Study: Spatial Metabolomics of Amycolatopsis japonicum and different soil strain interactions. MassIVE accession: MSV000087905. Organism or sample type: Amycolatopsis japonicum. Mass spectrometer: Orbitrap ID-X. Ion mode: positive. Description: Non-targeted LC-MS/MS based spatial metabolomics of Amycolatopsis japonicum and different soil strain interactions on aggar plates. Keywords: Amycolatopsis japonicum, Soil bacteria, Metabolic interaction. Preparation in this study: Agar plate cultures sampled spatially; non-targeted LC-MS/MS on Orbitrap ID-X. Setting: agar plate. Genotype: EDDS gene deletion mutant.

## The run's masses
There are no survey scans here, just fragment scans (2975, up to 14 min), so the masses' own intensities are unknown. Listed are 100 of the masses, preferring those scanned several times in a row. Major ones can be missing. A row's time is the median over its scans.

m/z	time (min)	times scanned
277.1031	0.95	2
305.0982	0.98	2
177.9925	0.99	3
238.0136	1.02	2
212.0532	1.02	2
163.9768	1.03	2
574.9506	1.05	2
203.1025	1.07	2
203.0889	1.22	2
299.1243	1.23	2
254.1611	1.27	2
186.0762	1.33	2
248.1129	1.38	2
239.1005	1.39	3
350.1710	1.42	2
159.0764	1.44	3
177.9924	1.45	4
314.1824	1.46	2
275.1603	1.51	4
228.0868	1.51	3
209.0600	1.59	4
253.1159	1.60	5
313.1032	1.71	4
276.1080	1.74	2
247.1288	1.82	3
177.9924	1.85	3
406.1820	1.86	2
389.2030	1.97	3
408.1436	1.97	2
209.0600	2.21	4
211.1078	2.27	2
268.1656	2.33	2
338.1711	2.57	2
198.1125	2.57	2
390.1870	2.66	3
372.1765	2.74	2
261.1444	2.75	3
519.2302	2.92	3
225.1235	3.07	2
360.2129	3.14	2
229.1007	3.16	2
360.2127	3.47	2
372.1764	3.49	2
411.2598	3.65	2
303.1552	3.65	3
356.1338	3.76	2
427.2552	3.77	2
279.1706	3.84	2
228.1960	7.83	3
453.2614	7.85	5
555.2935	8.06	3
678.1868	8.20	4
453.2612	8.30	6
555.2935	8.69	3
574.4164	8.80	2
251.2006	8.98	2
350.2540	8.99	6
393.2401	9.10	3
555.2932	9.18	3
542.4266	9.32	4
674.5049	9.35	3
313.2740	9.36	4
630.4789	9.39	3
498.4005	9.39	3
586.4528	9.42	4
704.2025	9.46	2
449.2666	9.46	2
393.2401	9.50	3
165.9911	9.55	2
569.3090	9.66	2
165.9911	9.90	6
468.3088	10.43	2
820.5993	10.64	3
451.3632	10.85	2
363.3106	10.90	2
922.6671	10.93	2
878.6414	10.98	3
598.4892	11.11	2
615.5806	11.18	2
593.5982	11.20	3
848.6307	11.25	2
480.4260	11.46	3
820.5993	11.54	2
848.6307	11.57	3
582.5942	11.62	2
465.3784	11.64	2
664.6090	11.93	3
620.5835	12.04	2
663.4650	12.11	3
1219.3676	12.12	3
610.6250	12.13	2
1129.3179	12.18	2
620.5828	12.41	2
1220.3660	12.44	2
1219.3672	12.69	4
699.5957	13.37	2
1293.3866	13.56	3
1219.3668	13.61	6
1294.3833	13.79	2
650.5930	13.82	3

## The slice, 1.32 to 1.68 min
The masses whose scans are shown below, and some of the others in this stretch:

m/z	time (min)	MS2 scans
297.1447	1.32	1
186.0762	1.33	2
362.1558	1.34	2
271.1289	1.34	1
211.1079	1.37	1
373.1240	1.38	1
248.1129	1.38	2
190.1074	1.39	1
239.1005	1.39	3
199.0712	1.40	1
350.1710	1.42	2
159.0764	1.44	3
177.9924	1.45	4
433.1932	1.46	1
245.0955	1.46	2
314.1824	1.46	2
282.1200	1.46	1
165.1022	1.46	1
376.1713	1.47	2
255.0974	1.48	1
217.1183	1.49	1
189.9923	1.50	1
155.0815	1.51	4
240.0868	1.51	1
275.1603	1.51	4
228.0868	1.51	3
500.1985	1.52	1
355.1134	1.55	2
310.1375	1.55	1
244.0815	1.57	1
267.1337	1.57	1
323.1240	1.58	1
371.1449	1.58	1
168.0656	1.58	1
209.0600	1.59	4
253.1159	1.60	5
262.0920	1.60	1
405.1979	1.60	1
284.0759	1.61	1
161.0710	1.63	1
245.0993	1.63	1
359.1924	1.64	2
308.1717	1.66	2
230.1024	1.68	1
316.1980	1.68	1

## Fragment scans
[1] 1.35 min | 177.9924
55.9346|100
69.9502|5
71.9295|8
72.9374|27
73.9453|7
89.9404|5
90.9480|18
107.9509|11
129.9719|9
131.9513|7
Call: Reads as inorganic or metal-containing ion. Estimated probability 0.80.

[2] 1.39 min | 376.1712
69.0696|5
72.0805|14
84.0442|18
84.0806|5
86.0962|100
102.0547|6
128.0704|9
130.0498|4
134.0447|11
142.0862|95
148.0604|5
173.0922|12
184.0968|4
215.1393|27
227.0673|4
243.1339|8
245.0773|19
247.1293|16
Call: Tentative composition C15H26N3O8+. Estimated probability 0.64.
Possible structures for C15H25N3O8 [M+H]+ (probability):
  18% CC(C)CC(NC(=O)CCC(N)C(=O)O)C(=O)NC(CC(=O)O)C(=O)O
  8% Leu-Glu-Asp, CC(C)CC(N)C(=O)NC(CCC(=O)O)C(=O)NC(CC(=O)O)C(=O)O
  7% Ile-Glu-Asp, CCC(C)C(N)C(=O)NC(CCC(=O)O)C(=O)NC(CC(=O)O)C(=O)O
  7% Glu-Leu-Asp, CC(C)CC(NC(=O)C(N)CCC(=O)O)C(=O)NC(CC(=O)O)C(=O)O
  6% Ile-Asp-Glu, CCC(C)C(N)C(=O)NC(CC(=O)O)C(=O)NC(CCC(=O)O)C(=O)O
  54% not listed
Peak assignments:
  69.0696 C5H9+
  72.0805 C4H10N+
  84.0442 C4H6NO+
  84.0806 C5H10N+
  86.0962 C5H12N+
  102.0547 C4H8NO2+
  128.0704 C6H10NO2+
  130.0498 C5H8NO3+
  134.0447 C4H8NO4+
  142.0862 C7H12NO2+
  148.0604 C5H10NO4+
  173.0922 C7H13N2O3+
  184.0968 C9H14NO3+
  215.1393 C10H19N2O3+
  243.1339 C11H19N2O4+
  245.0773 C9H13N2O6+
  247.1293 C10H19N2O5+

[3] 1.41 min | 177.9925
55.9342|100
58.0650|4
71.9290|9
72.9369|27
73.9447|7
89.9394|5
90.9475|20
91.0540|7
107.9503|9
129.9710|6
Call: Reads as inorganic or metal-containing ion. Estimated probability 0.80.

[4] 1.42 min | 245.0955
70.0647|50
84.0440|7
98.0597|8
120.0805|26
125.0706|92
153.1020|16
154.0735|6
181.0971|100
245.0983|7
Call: Tentatively Cyclo(L-Pro-OMet), C[S+]([O-])CCC1NC(=O)C2CCCN2C1=O or a related isomer (C10H16N2O3S, [M+H]+). Estimated probability 0.55. Class: Carboxylic acids and derivatives.
Peak assignments:
  70.0647 C4H8N+
  84.0440 C4H6NO+
  98.0597 C5H8NO+
  120.0805 C8H10N+
  125.0706 C6H9N2O+
  153.1020 C8H13N2O+ (C2H4O2S lost)
  181.0971 C9H13N2O2+ (CH4OS lost)

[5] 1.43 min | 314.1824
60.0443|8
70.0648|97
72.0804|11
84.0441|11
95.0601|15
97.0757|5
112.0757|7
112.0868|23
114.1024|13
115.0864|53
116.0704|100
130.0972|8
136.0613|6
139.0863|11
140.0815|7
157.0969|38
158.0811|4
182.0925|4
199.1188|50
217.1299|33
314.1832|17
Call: Ion C13H24N5O4+, likely [M+H]+ of C13H23N5O4; structure open. Estimated probability 1.00. Class: Polypeptides.
Possible structures for C13H23N5O4 [M+H]+ (probability):
  21% CC(=O)NC(CCCNC(=N)N)C(=O)N1CCCC1C(=O)O (in silico)
  79% not listed
Peak assignments:
  60.0443 C2H6NO+
  70.0648 C4H8N+
  72.0804 C4H10N+
  84.0441 C4H6NO+
  95.0601 C5H7N2+
  97.0757 C5H9N2+
  112.0757 C6H10NO+
  112.0868 C5H10N3+
  114.1024 C5H12N3+
  115.0864 C5H11N2O+
  116.0704 C5H10NO2+
  130.0972 C5H12N3O+
  136.0613 C5H6N5+
  139.0863 C7H11N2O+
  140.0815 C6H10N3O+
  157.0969 C7H13N2O2+
  158.0811 C7H12NO3+
  182.0925 C8H12N3O2+
  199.1188 C8H15N4O2+
  217.1299 C8H17N4O3+ (C5H7NO lost)
  314.1832 C13H24N5O4+ (precursor)

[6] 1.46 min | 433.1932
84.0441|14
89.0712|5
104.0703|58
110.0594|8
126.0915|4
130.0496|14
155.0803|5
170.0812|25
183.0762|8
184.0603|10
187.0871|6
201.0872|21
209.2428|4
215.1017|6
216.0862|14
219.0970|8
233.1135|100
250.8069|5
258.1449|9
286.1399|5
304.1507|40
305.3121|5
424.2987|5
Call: Tentative composition C17H29N4O9+. Estimated probability 0.69.
Possible structures for C17H28N4O9 [M+H]+ (probability):
  8% CC(N)C(=O)NC(CCC(=O)O)C(=O)NC(C(=O)NC(CC(=O)O)C(=O)O)C(C)C
  5% CC(N)C(=O)NC(CCC(=O)O)C(=O)NC(CCC(=O)NCCCC(=O)O)C(=O)O (in silico)
  4% CC(NC(=O)C(N)CCC(=O)O)C(=O)NC(CC(=O)O)C(=O)NC(C(=O)O)C(C)C (in silico)
  83% not listed
Peak assignments:
  84.0441 C4H6NO+
  89.0712 C3H9N2O+
  104.0703 C4H10NO2+
  110.0594 C6H8NO+
  126.0915 C7H12NO+
  130.0496 C5H8NO3+
  155.0803 C7H11N2O2+
  170.0812 C8H12NO3+
  183.0762 C8H11N2O3+
  184.0603 C8H10NO4+
  187.0871 C11H11N2O+
  201.0872 C8H13N2O4+
  215.1017 C9H15N2O4+
  216.0862 C9H14NO5+
  219.0970 C8H15N2O5+
  233.1135 C9H17N2O5+
  258.1449 C11H20N3O4+
  286.1399 C12H20N3O5+
  304.1507 C12H22N3O6+

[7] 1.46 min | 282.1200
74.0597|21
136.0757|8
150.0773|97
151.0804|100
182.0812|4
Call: Composition C11H16N5O4+; not identified further. Estimated probability 1.00. Class: Purine nucleosides.
Peak assignments:
  74.0597 C3H8NO+
  136.0757 C8H10NO+
  150.0773 C6H8N5+
  182.0812 C9H12NO3+

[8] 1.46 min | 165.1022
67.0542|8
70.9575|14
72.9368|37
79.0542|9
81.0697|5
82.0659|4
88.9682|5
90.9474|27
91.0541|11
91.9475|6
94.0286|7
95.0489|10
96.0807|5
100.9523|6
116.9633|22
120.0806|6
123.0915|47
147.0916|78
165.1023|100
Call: Ion C9H13N2O+, likely [M+H]+ of C9H12N2O; structure open. Estimated probability 0.98.
Peak assignments:
  67.0542 C5H7+ (C4H6N2O lost)
  79.0542 C6H7+ (C3H6N2O lost)
  81.0697 C6H9+ (C3H4N2O lost)
  82.0659 C5H8N+ (C4H5NO lost)
  91.0541 C7H7+ (C2H6N2O lost)
  94.0286 C5H4NO+ (C4H9N lost)
  95.0489 C6H7O+ (C3H6N2 lost)
  96.0807 C6H10N+ (C3H3NO lost)
  120.0806 C8H10N+ (CH3NO lost)
  123.0915 C7H11N2+ (C2H2O lost)
  147.0916 C9H11N2+ (H2O lost)
  165.1023 C9H13N2O+ (precursor)

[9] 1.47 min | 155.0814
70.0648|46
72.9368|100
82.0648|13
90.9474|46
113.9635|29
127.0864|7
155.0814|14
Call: Composition C7H11N2O2+; not identified further. Some main peaks are unassigned, so the spectrum may be mixed.

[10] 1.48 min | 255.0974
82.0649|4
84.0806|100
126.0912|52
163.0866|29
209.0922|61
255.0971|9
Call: Tentative composition C11H15N2O5+. Estimated probability 0.87.
Peak assignments:
  82.0649 C5H8N+
  84.0806 C5H10N+
  126.0912 C7H12NO+
  163.0866 C9H11N2O+ (C2H4O4 lost)
  209.0922 C10H13N2O3+ (CH2O2 lost)
  255.0971 C11H15N2O5+ (precursor)

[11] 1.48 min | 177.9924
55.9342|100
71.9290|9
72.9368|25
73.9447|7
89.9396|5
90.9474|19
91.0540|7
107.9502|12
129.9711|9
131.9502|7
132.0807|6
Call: Reads as inorganic or metal-containing ion. Estimated probability 0.80.

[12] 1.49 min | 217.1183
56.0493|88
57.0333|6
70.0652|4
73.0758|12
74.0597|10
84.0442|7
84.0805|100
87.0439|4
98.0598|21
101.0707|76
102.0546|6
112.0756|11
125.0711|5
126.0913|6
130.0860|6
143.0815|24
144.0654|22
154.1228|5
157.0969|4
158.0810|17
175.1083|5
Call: Ion C9H17N2O4+, likely [M+H]+ of C9H16N2O4; structure open. Estimated probability 0.93. Class: Carboxylic acids and derivatives.
Possible structures for C9H16N2O4 [M+H]+ (probability):
  8% 2,5-Bis(acetylamino)pentanoic acid, CC(=O)NCCCC(NC(C)=O)C(=O)O
  3% CCC(=O)NCCC(NC(C)=O)C(=O)O (in silico)
  89% not listed
Peak assignments:
  56.0493 C3H6N+
  57.0333 C3H5O+
  70.0652 C4H8N+
  73.0758 C3H9N2+
  74.0597 C3H8NO+
  84.0442 C4H6NO+
  84.0805 C5H10N+
  87.0439 C4H7O2+
  98.0598 C5H8NO+
  101.0707 C4H9N2O+
  102.0546 C4H8NO2+
  112.0756 C6H10NO+
  125.0711 C6H9N2O+ (C3H8O3 lost)
  126.0913 C7H12NO+ (C2H5NO3 lost)
  130.0860 C6H12NO2+ (C3H5NO2 lost)
  143.0815 C6H11N2O2+ (C3H6O2 lost)
  144.0654 C6H10NO3+ (C3H7NO lost)
  157.0969 C7H13N2O2+ (C2H4O2 lost)
  158.0810 C7H12NO3+ (C2H5NO lost)
  175.1083 C7H15N2O3+ (C2H2O lost)

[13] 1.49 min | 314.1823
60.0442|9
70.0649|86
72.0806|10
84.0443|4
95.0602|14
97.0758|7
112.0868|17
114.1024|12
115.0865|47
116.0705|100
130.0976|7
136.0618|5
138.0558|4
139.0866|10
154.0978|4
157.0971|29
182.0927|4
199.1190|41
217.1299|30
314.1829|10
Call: Ion C13H24N5O4+, likely [M+H]+ of C13H23N5O4; structure open. Estimated probability 0.99.
Possible structures for C13H23N5O4 [M+H]+ (probability):
  21% CC(=O)NC(CCCNC(=N)N)C(=O)N1CCCC1C(=O)O (in silico)
  79% not listed
Peak assignments:
  60.0442 C2H6NO+
  70.0649 C4H8N+
  72.0806 C4H10N+
  84.0443 C4H6NO+
  95.0602 C5H7N2+
  97.0758 C5H9N2+
  112.0868 C5H10N3+
  114.1024 C5H12N3+
  115.0865 C5H11N2O+
  116.0705 C5H10NO2+
  130.0976 C5H12N3O+
  136.0618 C5H6N5+
  138.0558 C7H8NO2+
  139.0866 C7H11N2O+
  154.0978 C7H12N3O+
  157.0971 C7H13N2O2+
  182.0927 C8H12N3O2+
  199.1190 C8H15N4O2+
  217.1299 C8H17N4O3+ (C5H7NO lost)
  314.1829 C13H24N5O4+ (precursor)

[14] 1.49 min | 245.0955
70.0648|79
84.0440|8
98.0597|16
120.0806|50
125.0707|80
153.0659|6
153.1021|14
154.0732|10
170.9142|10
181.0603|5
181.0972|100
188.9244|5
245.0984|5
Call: Tentatively Cyclo(L-Pro-OMet), C[S+]([O-])CCC1NC(=O)C2CCCN2C1=O or a related isomer (C10H16N2O3S, [M+H]+). Estimated probability 0.55.
Peak assignments:
  70.0648 C4H8N+
  84.0440 C4H6NO+
  98.0597 C5H8NO+
  120.0806 C8H10N+
  125.0707 C6H9N2O+
  153.0659 C7H9N2O2+ (C3H8OS lost)
  153.1021 C8H13N2O+ (C2H4O2S lost)
  181.0603 C8H9N2O3+
  181.0972 C9H13N2O2+ (CH4OS lost)

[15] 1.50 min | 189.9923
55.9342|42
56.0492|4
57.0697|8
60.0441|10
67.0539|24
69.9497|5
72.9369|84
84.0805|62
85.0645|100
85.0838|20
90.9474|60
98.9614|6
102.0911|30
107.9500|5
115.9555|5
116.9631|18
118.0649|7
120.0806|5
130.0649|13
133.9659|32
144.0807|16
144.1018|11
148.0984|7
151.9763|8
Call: Reads as inorganic or metal-containing ion. This scan alone may not settle the call. Estimated probability 0.78.

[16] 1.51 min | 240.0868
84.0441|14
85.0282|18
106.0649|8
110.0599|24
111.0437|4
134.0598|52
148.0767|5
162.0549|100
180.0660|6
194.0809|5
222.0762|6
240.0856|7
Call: Composition C11H14NO5+; not identified further. Estimated probability 1.00.
Peak assignments:
  84.0441 C4H6NO+
  85.0282 C4H5O2+
  106.0649 C7H8N+
  110.0599 C6H8NO+
  111.0437 C6H7O2+
  134.0598 C8H8NO+
  162.0549 C9H8NO2+ (C2H6O3 lost)
  180.0660 C9H10NO3+ (C2H4O2 lost)
  194.0809 C10H12NO3+ (CH2O2 lost)
  222.0762 C11H12NO4+ (H2O lost)
  240.0856 C11H14NO5+ (precursor)

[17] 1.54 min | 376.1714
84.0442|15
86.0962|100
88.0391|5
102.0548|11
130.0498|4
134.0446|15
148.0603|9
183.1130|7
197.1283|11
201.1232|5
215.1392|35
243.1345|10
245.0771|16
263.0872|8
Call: Tentatively Ile-Glu-Asp, CCC(C)C(N)C(=O)NC(CCC(=O)O)C(=O)NC(CC(=O)O)C(=O)O or a related isomer (C15H25N3O8, [M+H]+). Estimated probability 0.52.
Possible structures for C15H25N3O8 [M+H]+ (probability):
  33% Ile-Glu-Asp, CCC(C)C(N)C(=O)NC(CCC(=O)O)C(=O)NC(CC(=O)O)C(=O)O
  5% Leu-Glu-Asp, CC(C)CC(N)C(=O)NC(CCC(=O)O)C(=O)NC(CC(=O)O)C(=O)O
  62% not listed
Peak assignments:
  84.0442 C4H6NO+
  86.0962 C5H12N+
  88.0391 C3H6NO2+
  102.0548 C4H8NO2+
  130.0498 C5H8NO3+
  134.0446 C4H8NO4+
  148.0603 C5H10NO4+
  183.1130 C9H15N2O2+
  197.1283 C10H17N2O2+
  201.1232 C9H17N2O3+
  215.1392 C10H19N2O3+
  243.1345 C11H19N2O4+
  245.0771 C9H13N2O6+
  263.0872 C9H15N2O7+

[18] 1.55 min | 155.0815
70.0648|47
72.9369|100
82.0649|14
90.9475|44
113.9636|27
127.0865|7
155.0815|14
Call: Tentative composition C7H11N2O2+. Some main peaks are unassigned, so the spectrum may be mixed.

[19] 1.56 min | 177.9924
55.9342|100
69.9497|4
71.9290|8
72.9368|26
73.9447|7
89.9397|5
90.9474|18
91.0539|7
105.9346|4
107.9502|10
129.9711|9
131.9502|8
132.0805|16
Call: Reads as inorganic or metal-containing ion. Estimated probability 0.80.

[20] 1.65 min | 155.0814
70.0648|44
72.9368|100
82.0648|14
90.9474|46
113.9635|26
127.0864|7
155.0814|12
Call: Tentative composition C7H11N2O2+. May be an in-source fragment. Some main peaks are unassigned, so the spectrum may be mixed.

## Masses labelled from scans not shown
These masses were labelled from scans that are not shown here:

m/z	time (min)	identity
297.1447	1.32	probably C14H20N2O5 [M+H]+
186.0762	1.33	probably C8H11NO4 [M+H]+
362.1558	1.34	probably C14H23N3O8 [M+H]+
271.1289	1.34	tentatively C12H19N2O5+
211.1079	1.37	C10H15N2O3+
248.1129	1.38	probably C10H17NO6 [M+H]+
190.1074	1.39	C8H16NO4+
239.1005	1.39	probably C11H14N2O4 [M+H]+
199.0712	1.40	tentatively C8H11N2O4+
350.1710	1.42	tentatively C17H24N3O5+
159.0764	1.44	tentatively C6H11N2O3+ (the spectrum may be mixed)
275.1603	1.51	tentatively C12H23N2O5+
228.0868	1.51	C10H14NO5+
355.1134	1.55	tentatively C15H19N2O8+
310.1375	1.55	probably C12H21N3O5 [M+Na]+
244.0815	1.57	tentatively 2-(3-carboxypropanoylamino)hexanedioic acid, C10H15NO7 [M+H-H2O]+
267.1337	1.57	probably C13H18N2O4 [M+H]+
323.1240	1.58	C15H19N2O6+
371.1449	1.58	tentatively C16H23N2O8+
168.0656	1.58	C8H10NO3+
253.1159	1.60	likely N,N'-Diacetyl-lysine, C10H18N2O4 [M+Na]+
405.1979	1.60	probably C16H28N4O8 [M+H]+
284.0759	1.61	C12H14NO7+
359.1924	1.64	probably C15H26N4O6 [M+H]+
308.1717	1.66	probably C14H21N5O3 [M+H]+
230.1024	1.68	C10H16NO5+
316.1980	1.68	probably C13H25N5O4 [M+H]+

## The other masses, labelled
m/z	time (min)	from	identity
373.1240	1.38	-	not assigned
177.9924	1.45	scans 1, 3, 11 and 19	probably an inorganic or metal-containing ion
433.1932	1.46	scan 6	tentatively C17H29N4O9+
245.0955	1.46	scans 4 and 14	tentatively Cyclo(L-Pro-OMet) or an isomer, C10H16N2O3S [M+H]+
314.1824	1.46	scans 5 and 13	probably C13H23N5O4 [M+H]+
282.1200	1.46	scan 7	C11H16N5O4+
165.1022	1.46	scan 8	probably C9H12N2O [M+H]+
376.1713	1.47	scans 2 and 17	tentatively Ile-Glu-Asp or an isomer, C15H25N3O8 [M+H]+
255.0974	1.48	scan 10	tentatively C11H15N2O5+
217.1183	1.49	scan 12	probably C9H16N2O4 [M+H]+
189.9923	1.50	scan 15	probably an inorganic or metal-containing ion
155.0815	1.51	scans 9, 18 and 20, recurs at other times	probably C7H11N2O2+ (the spectrum may be mixed) (perhaps background, or a peak's tail)
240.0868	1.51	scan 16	C11H14NO5+
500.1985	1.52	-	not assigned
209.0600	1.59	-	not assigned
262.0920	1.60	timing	probably [M+H]+ of the molecule that gives 244.0815 (tentatively 2-(3-carboxypropanoylamino)hexanedioic acid)
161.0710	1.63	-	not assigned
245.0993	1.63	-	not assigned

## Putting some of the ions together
- At 1.57 min, 2 masses probably come from one molecule, tentatively 2-(3-carboxypropanoylamino)hexanedioic acid (C10H15NO7): 244.0815 [M+H-H2O]+ and 262.0920 [M+H]+.